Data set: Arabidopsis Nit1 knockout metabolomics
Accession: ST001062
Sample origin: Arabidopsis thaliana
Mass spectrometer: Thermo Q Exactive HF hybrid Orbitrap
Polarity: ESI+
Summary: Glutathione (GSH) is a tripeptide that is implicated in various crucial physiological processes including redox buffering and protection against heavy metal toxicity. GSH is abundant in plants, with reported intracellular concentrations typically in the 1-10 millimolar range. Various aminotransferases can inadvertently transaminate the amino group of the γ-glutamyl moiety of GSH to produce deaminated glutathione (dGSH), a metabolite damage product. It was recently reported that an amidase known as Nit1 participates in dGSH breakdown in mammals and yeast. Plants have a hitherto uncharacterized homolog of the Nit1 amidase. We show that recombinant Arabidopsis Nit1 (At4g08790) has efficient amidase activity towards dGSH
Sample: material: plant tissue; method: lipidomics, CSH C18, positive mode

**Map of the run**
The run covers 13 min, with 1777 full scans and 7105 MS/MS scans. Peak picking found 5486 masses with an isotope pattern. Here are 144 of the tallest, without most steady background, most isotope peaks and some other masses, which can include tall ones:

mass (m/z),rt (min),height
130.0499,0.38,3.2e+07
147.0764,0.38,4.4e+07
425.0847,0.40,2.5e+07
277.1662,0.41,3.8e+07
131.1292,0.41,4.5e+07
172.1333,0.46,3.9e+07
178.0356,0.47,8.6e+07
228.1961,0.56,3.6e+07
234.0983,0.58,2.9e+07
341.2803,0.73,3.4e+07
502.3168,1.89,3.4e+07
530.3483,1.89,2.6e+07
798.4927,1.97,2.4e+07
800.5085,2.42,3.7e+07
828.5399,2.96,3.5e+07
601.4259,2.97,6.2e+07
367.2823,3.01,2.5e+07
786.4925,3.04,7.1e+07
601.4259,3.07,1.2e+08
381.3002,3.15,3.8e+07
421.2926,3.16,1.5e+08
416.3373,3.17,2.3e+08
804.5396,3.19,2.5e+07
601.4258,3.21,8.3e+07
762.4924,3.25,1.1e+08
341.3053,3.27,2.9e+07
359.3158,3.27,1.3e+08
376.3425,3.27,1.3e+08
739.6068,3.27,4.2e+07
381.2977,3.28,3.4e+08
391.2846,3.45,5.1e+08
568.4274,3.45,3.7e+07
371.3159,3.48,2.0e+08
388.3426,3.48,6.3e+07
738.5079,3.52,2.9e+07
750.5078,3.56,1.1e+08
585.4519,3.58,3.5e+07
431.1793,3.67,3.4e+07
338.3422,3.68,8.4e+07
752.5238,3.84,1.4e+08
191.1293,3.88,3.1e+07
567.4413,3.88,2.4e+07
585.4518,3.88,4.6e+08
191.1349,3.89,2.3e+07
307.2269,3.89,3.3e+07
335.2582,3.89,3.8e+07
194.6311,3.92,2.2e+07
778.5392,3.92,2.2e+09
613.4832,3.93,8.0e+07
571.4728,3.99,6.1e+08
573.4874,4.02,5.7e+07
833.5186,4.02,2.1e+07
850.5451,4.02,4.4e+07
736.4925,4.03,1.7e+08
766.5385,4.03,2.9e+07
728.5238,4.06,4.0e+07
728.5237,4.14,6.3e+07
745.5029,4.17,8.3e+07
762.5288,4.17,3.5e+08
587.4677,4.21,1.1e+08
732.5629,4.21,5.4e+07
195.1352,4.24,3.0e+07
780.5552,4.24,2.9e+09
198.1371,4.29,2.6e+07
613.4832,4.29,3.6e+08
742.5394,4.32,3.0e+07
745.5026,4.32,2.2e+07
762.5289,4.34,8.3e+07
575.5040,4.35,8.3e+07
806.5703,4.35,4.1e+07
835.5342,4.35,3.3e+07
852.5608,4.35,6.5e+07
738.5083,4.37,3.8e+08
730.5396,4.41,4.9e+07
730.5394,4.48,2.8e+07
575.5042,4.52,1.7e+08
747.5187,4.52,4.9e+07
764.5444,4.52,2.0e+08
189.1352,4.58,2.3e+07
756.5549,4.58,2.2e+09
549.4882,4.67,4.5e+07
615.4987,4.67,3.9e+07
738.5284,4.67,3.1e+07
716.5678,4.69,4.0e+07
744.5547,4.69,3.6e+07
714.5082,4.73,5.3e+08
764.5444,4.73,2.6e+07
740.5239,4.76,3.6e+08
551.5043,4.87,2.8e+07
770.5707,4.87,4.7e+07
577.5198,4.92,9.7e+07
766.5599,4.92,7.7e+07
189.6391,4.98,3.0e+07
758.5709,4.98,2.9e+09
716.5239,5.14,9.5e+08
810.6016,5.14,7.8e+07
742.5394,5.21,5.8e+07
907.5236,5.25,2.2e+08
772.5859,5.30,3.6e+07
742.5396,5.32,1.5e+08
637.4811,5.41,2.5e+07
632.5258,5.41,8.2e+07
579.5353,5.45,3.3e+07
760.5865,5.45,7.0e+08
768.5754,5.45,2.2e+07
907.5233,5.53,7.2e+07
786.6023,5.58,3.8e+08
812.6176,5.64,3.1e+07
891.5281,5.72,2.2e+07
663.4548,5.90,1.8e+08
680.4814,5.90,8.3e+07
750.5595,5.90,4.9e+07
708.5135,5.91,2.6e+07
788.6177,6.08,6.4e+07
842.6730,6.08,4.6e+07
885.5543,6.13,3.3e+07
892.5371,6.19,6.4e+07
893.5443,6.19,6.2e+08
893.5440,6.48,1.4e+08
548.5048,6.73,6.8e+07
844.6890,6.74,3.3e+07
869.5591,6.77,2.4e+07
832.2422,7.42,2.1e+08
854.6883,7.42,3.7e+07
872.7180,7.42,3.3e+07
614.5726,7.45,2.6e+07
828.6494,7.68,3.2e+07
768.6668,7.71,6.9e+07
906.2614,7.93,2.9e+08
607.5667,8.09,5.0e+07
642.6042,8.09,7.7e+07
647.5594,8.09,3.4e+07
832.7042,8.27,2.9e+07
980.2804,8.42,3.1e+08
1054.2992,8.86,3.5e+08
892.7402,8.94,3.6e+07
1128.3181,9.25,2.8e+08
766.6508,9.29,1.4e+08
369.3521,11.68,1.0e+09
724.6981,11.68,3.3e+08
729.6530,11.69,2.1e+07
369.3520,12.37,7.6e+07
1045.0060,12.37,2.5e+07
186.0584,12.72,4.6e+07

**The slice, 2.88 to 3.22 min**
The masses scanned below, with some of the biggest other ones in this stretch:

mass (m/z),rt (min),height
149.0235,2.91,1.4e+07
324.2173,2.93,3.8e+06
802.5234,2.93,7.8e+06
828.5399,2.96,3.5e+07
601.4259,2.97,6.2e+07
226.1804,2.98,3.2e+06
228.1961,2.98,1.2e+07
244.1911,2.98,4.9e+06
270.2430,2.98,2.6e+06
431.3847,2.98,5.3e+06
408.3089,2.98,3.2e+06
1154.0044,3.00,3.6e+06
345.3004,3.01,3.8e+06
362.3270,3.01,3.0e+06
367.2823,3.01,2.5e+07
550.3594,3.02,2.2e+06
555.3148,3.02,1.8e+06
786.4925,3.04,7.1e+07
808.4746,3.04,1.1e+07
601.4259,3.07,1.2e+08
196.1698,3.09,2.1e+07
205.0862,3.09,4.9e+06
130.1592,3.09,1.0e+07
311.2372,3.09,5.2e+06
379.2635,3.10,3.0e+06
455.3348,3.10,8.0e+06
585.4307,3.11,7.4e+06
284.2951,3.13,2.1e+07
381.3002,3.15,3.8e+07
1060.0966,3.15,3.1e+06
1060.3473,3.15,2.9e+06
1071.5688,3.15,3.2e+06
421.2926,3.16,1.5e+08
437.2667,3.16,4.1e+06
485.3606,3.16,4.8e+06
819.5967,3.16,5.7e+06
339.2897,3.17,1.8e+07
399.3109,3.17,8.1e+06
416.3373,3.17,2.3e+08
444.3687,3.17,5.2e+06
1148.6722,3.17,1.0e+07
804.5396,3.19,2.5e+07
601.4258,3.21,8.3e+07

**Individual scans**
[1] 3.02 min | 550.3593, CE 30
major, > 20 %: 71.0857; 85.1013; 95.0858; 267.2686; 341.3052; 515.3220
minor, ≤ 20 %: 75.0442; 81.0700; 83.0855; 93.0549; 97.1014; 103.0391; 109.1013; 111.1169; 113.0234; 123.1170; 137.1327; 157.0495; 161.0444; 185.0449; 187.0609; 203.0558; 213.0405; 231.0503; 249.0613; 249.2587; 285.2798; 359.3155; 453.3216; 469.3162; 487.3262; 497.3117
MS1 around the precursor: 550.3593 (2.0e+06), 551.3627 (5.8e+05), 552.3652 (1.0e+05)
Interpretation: Tentatively CCCCCCCCCCCCCCCCCC(=O)OCC(O)COC(=O)CC(O)(CC(=O)O)C(=O)O or a related isomer (C27H48O10, [M+NH4]+). Estimated probability 0.51.
Ranked candidates for C27H48O10 [M+NH4]+:
- CCCCCCCCCCCCCCCCCC(=O)OCC(O)COC(=O)CC(O)(CC(=O)O)C(=O)O, p=0.28
- CCCCCCCCCCCCCCCCCC(=O)OCC(CO)OC(=O)CC(O)(CC(=O)O)C(=O)O, p=0.08
- CCCCCCCCCCCCCCCCCC(=O)OC(CO)COC(=O)CC(O)(CC(=O)O)C(=O)O, p=0.04
- not listed, p=0.60
Annotated peaks:
- 71.0857: C5H11+
- 75.0442: C3H7O2+
- 81.0700: C6H9+
- 83.0855: C6H11+
- 85.1013: C6H13+
- 93.0549: C3H9O3+
- 95.0858: C7H11+
- 97.1014: C7H13+
- 103.0391: C4H7O3+
- 109.1013: C8H13+
- 111.1169: C8H15+
- 113.0234: C5H5O3+
- 123.1170: C9H15+
- 137.1327: C10H17+
- 157.0495: C7H9O4+
- 161.0444: C6H9O5+
- 185.0449: C8H9O5+
- 187.0609: C8H11O5+
- 203.0558: C8H11O6+
- 213.0405: C9H9O6+
- 231.0503: C9H11O7+
- 249.0613: C9H13O8+
- 249.2587: C18H33+
- 267.2686: C18H35O+
- 285.2798: C18H37O2+
- 341.3052: C21H41O3+
- 359.3155: C21H43O4+
- 453.3216: C26H45O6+
- 469.3162: C26H45O7+
- 487.3262: C26H47O8+ (loss of CH5NO2)
- 497.3117: C27H45O8+ (loss of 2 H2O + NH3)
- 515.3220: C27H47O9+ (loss of H2O + NH3)

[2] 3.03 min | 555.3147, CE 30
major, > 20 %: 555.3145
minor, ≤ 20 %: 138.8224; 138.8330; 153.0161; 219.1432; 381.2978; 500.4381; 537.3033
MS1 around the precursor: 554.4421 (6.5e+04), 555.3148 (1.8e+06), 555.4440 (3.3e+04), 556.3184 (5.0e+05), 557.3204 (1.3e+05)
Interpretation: Appears at about the same time as scan 1, and together they fit one molecule, C27H48O10, as [M+NH4]+ there and [M+Na]+ here. Tentatively CCCCCCCCCCCCCCCCCC(=O)OCC(O)COC(=O)CC(O)(CC(=O)O)C(=O)O or a related isomer (C27H48O10, [M+Na]+). This ion alone may not settle the call. Estimated probability 0.51.
Annotated peaks:
- 153.0161: C5H6NaO4+
- 381.2978: C21H42NaO4+
- 537.3033: C27H46NaO9+ (loss of H2O)
- 555.3145: C27H48NaO10+ precursor

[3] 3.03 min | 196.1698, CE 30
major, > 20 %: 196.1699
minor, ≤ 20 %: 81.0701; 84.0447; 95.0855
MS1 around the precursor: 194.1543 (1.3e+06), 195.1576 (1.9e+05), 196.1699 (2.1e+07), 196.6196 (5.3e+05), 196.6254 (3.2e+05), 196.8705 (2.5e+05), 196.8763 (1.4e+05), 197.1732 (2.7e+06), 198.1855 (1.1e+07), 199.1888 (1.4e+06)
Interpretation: The ion is C12H22NO+. Estimated probability 1.00.
Annotated peaks:
- 81.0701: C6H9+
- 84.0447: C4H6NO+
- 95.0855: C7H11+
- 196.1699: C12H22NO+ precursor

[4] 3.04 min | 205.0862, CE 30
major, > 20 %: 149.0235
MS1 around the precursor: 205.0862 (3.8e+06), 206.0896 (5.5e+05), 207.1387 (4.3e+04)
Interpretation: The ion is C12H13O3+. Possibly formed in the source. Estimated probability 0.99.
Annotated peaks:
- 149.0235: C8H5O3+ (loss of C4H8)

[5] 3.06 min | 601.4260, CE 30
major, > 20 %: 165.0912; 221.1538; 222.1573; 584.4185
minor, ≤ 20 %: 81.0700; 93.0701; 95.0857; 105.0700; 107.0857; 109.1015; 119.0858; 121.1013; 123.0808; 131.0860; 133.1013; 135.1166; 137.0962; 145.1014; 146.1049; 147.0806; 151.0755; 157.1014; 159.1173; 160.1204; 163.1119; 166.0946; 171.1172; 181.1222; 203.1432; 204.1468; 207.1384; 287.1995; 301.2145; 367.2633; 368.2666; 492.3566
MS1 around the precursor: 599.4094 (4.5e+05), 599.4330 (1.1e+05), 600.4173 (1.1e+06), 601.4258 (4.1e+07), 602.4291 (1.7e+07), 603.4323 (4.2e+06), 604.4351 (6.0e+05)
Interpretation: The ion is C40H57O4+. Estimated probability 1.00. Likely class: Prenol lipids.
Annotated peaks:
- 81.0700: C6H9+
- 93.0701: C7H9+
- 95.0857: C7H11+
- 105.0700: C8H9+
- 107.0857: C8H11+
- 109.1015: C8H13+
- 119.0858: C9H11+
- 121.1013: C9H13+
- 123.0808: C8H11O+
- 131.0860: C10H11+
- 133.1013: C10H13+
- 135.1166: C10H15+
- 137.0962: C9H13O+
- 145.1014: C11H13+
- 147.0806: C10H11O+
- 151.0755: C9H11O2+
- 157.1014: C12H13+
- 159.1173: C12H15+
- 163.1119: C11H15O+
- 165.0912: C10H13O2+
- 171.1172: C13H15+
- 181.1222: C11H17O2+
- 203.1432: C14H19O+
- 207.1384: C13H19O2+
- 221.1538: C14H21O2+
- 367.2633: C25H35O2+

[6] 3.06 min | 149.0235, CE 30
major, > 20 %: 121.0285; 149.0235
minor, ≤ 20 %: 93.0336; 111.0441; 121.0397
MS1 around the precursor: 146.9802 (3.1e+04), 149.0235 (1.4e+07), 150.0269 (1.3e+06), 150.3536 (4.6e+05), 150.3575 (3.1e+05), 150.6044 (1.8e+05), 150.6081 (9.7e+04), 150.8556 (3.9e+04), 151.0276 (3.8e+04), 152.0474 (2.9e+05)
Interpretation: The ion is C8H5O3+. Estimated probability 1.00.
Annotated peaks:
- 93.0336: C6H5O+ (loss of C2O2)
- 121.0285: C7H5O2+ (loss of CO)
- 149.0235: C8H5O3+ precursor

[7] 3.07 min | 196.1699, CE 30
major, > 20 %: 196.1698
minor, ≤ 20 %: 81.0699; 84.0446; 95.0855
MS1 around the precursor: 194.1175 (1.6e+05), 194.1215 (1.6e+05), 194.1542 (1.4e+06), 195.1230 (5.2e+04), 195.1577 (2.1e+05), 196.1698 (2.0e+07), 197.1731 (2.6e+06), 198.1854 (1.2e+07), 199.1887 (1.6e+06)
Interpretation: The ion is C12H22NO+. Estimated probability 1.00.
Annotated peaks:
- 81.0699: C6H9+
- 84.0446: C4H6NO+
- 95.0855: C7H11+
- 196.1698: C12H22NO+ precursor

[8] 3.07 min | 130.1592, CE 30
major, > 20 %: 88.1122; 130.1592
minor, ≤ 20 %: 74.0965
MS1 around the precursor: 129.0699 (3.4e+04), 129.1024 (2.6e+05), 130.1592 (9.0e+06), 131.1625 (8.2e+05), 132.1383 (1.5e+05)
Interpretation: The ion is C8H20N+. Estimated probability 1.00. Likely class: Organonitrogen compounds.
Annotated peaks:
- 74.0965: C4H12N+ (loss of C4H8)
- 88.1122: C5H14N+ (loss of C3H6)
- 130.1592: C8H20N+ precursor

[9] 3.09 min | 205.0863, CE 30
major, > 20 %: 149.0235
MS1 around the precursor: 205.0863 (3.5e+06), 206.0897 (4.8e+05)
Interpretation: The ion is C12H13O3+. Possibly formed in the source. Estimated probability 0.96.
Annotated peaks:
- 149.0235: C8H5O3+ (loss of C4H8)

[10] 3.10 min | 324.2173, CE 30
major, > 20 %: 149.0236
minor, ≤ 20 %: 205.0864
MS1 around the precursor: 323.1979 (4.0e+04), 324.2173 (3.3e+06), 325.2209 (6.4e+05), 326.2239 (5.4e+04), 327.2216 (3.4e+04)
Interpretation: The ion is C18H30NO4+. Estimated probability 0.92. Likely class: Benzene and substituted derivatives.
Annotated peaks:
- 149.0236: C8H5O3+

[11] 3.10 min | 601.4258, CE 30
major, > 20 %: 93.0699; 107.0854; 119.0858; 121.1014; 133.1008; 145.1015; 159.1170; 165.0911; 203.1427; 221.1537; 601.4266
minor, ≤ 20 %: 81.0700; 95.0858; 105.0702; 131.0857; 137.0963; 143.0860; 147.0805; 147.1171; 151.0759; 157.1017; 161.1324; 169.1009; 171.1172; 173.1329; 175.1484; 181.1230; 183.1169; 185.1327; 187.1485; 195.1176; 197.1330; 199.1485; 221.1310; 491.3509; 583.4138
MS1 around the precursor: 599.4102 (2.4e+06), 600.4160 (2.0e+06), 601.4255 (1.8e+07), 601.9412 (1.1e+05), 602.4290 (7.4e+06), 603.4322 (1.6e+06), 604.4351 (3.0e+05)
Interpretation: The ion is C40H57O4+. Estimated probability 0.98. Likely class: Prenol lipids.
Annotated peaks:
- 81.0700: C6H9+
- 93.0699: C7H9+
- 95.0858: C7H11+
- 105.0702: C8H9+
- 107.0854: C8H11+
- 119.0858: C9H11+
- 121.1014: C9H13+
- 131.0857: C10H11+
- 133.1008: C10H13+
- 137.0963: C9H13O+
- 143.0860: C11H11+
- 145.1015: C11H13+
- 147.0805: C10H11O+
- 147.1171: C11H15+
- 151.0759: C9H11O2+
- 157.1017: C12H13+
- 159.1170: C12H15+
- 161.1324: C12H17+
- 165.0911: C10H13O2+
- 169.1009: C13H13+
- 171.1172: C13H15+
- 173.1329: C13H17+
- 175.1484: C13H19+
- 181.1230: C11H17O2+
- 183.1169: C14H15+
- 185.1327: C14H17+
- 187.1485: C14H19+
- 195.1176: C15H15+
- 197.1330: C15H17+
- 199.1485: C15H19+
- 203.1427: C14H19O+
- 221.1537: C14H21O2+
- 583.4138: C40H55O3+ (loss of H2O)
- 601.4266: C40H57O4+ precursor

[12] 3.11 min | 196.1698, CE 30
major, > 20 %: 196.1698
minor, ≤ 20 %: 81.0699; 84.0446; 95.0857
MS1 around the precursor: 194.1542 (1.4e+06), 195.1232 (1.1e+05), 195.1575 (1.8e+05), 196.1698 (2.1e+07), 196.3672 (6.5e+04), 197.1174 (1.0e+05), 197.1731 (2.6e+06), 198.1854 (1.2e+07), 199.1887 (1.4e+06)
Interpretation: The ion is C12H22NO+. Estimated probability 1.00.
Annotated peaks:
- 81.0699: C6H9+
- 84.0446: C4H6NO+
- 95.0857: C7H11+
- 196.1698: C12H22NO+ precursor

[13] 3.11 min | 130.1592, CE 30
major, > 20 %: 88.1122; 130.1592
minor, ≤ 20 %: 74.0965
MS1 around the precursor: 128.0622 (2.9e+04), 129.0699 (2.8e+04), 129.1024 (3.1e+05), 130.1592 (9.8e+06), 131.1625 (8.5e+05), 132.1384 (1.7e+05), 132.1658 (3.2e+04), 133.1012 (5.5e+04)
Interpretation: The ion is C8H20N+. Estimated probability 1.00. Likely class: Organonitrogen compounds.
Annotated peaks:
- 74.0965: C4H12N+ (loss of C4H8)
- 88.1122: C5H14N+ (loss of C3H6)
- 130.1592: C8H20N+ precursor

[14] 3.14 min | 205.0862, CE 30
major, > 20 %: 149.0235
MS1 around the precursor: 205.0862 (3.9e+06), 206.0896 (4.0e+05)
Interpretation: The ion is C12H13O3+. Estimated probability 0.97.
Annotated peaks:
- 149.0235: C8H5O3+ (loss of C4H8)

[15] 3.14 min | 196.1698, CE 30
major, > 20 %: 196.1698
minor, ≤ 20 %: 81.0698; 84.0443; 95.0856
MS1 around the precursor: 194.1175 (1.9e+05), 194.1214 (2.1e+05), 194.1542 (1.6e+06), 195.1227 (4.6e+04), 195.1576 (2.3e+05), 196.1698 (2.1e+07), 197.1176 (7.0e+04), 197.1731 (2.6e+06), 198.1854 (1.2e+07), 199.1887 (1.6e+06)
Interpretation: The ion is C12H22NO+. Estimated probability 1.00.
Annotated peaks:
- 81.0698: C6H9+
- 84.0443: C4H6NO+
- 95.0856: C7H11+
- 196.1698: C12H22NO+ precursor

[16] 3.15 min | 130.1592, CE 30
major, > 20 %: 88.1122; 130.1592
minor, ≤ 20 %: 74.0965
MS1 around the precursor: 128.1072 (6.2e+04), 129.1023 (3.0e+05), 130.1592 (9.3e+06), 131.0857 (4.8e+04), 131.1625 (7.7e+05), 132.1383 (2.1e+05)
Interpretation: The ion is C8H20N+. Estimated probability 1.00. Likely class: Organonitrogen compounds.
Annotated peaks:
- 74.0965: C4H12N+ (loss of C4H8)
- 88.1122: C5H14N+ (loss of C3H6)
- 130.1592: C8H20N+ precursor

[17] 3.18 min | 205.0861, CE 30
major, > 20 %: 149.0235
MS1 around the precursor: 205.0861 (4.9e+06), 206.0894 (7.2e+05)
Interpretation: The ion is C12H13O3+. Estimated probability 0.96.
Annotated peaks:
- 149.0235: C8H5O3+ (loss of C4H8)

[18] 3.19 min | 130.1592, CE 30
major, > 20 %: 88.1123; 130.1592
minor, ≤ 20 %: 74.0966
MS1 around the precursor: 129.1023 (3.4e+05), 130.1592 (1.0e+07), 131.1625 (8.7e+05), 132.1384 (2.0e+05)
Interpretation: The ion is C8H20N+. Estimated probability 1.00. Likely class: Organonitrogen compounds.
Annotated peaks:
- 74.0966: C4H12N+ (loss of C4H8)
- 88.1123: C5H14N+ (loss of C3H6)
- 130.1592: C8H20N+ precursor

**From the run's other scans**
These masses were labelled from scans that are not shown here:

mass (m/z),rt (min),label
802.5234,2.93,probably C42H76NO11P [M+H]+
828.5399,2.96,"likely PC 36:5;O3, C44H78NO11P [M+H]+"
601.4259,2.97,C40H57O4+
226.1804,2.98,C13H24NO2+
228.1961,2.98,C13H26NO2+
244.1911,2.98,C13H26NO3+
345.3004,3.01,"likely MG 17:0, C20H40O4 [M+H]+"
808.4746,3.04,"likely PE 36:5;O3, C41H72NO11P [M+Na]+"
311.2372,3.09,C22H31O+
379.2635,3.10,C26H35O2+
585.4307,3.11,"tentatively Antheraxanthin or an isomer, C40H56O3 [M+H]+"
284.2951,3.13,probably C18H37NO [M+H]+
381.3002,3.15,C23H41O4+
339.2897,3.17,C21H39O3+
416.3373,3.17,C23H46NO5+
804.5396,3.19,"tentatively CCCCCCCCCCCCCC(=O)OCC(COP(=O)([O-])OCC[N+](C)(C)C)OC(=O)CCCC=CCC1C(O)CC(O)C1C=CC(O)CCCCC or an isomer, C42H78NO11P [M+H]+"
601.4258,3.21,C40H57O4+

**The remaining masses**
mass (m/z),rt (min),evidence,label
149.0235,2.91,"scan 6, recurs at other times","C8H5O3+ (perhaps background, or a peak's tail)"
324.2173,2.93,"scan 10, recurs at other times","C18H30NO4+ (perhaps background, or a peak's tail)"
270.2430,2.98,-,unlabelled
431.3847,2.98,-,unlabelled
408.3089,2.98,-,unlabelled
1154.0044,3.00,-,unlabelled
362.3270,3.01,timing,probably [M+NH4]+ of the molecule that gives 345.3004 (likely MG 17:0)
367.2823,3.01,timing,probably [M+Na]+ of the molecule that gives 345.3004 (likely MG 17:0)
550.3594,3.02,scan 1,"tentatively CCCCCCCCCCCCCCCCCC(=O)OCC(O)COC(=O)CC(O)(CC(=O)O)C(=O)O or an isomer, C27H48O10 [M+NH4]+"
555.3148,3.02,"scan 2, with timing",probably [M+Na]+ of the molecule that gives 550.3594 (C27H48O10)
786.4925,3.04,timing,probably [M+H]+ of the molecule that gives 808.4746 (likely PE 36:5;O3)
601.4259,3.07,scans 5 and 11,C40H57O4+
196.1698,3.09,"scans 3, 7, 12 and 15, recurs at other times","C12H22NO+ (perhaps background, or a peak's tail)"
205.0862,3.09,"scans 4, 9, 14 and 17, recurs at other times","C12H13O3+ (perhaps background, or a peak's tail)"
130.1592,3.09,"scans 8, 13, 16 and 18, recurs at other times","C8H20N+ (perhaps background, or a peak's tail)"
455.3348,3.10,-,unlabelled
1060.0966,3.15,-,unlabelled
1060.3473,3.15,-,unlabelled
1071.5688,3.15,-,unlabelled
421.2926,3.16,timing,probably [M+Na]+ of the molecule that gives 416.3373 (C23H42O5)
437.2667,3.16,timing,probably [M+K]+ of the molecule that gives 416.3373 (C23H42O5)
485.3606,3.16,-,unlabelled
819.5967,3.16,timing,probably [2M+Na]+ of the molecule that gives 416.3373 (C23H42O5)
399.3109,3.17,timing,probably [M+H]+ of the molecule that gives 416.3373 (C23H42O5)
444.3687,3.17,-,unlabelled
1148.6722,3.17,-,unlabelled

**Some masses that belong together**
- At 3.01 min, 3 masses probably come from one molecule, likely MG 17:0 (C20H40O4): 345.3004 [M+H]+, 367.2823 [M+Na]+ and 362.3270 [M+NH4]+.
- At 3.02 min, 2 masses probably come from one molecule, tentatively CCCCCCCCCCCCCCCCCC(=O)OCC(O)COC(=O)CC(O)(CC(=O)O)C(=O)O or an isomer (C27H48O10): 550.3594 [M+NH4]+ and 555.3148 [M+Na]+.
- At 3.04 min, 2 masses probably come from one molecule, likely PE 36:5;O3 (C41H72NO11P): 808.4746 [M+Na]+ and 786.4925 [M+H]+.
- At 3.17 min, 5 masses probably come from one molecule, C23H42O5: 416.3373 [M+NH4]+, 399.3109 [M+H]+, 421.2926 [M+Na]+, 437.2667 [M+K]+ and 819.5967 [2M+Na]+.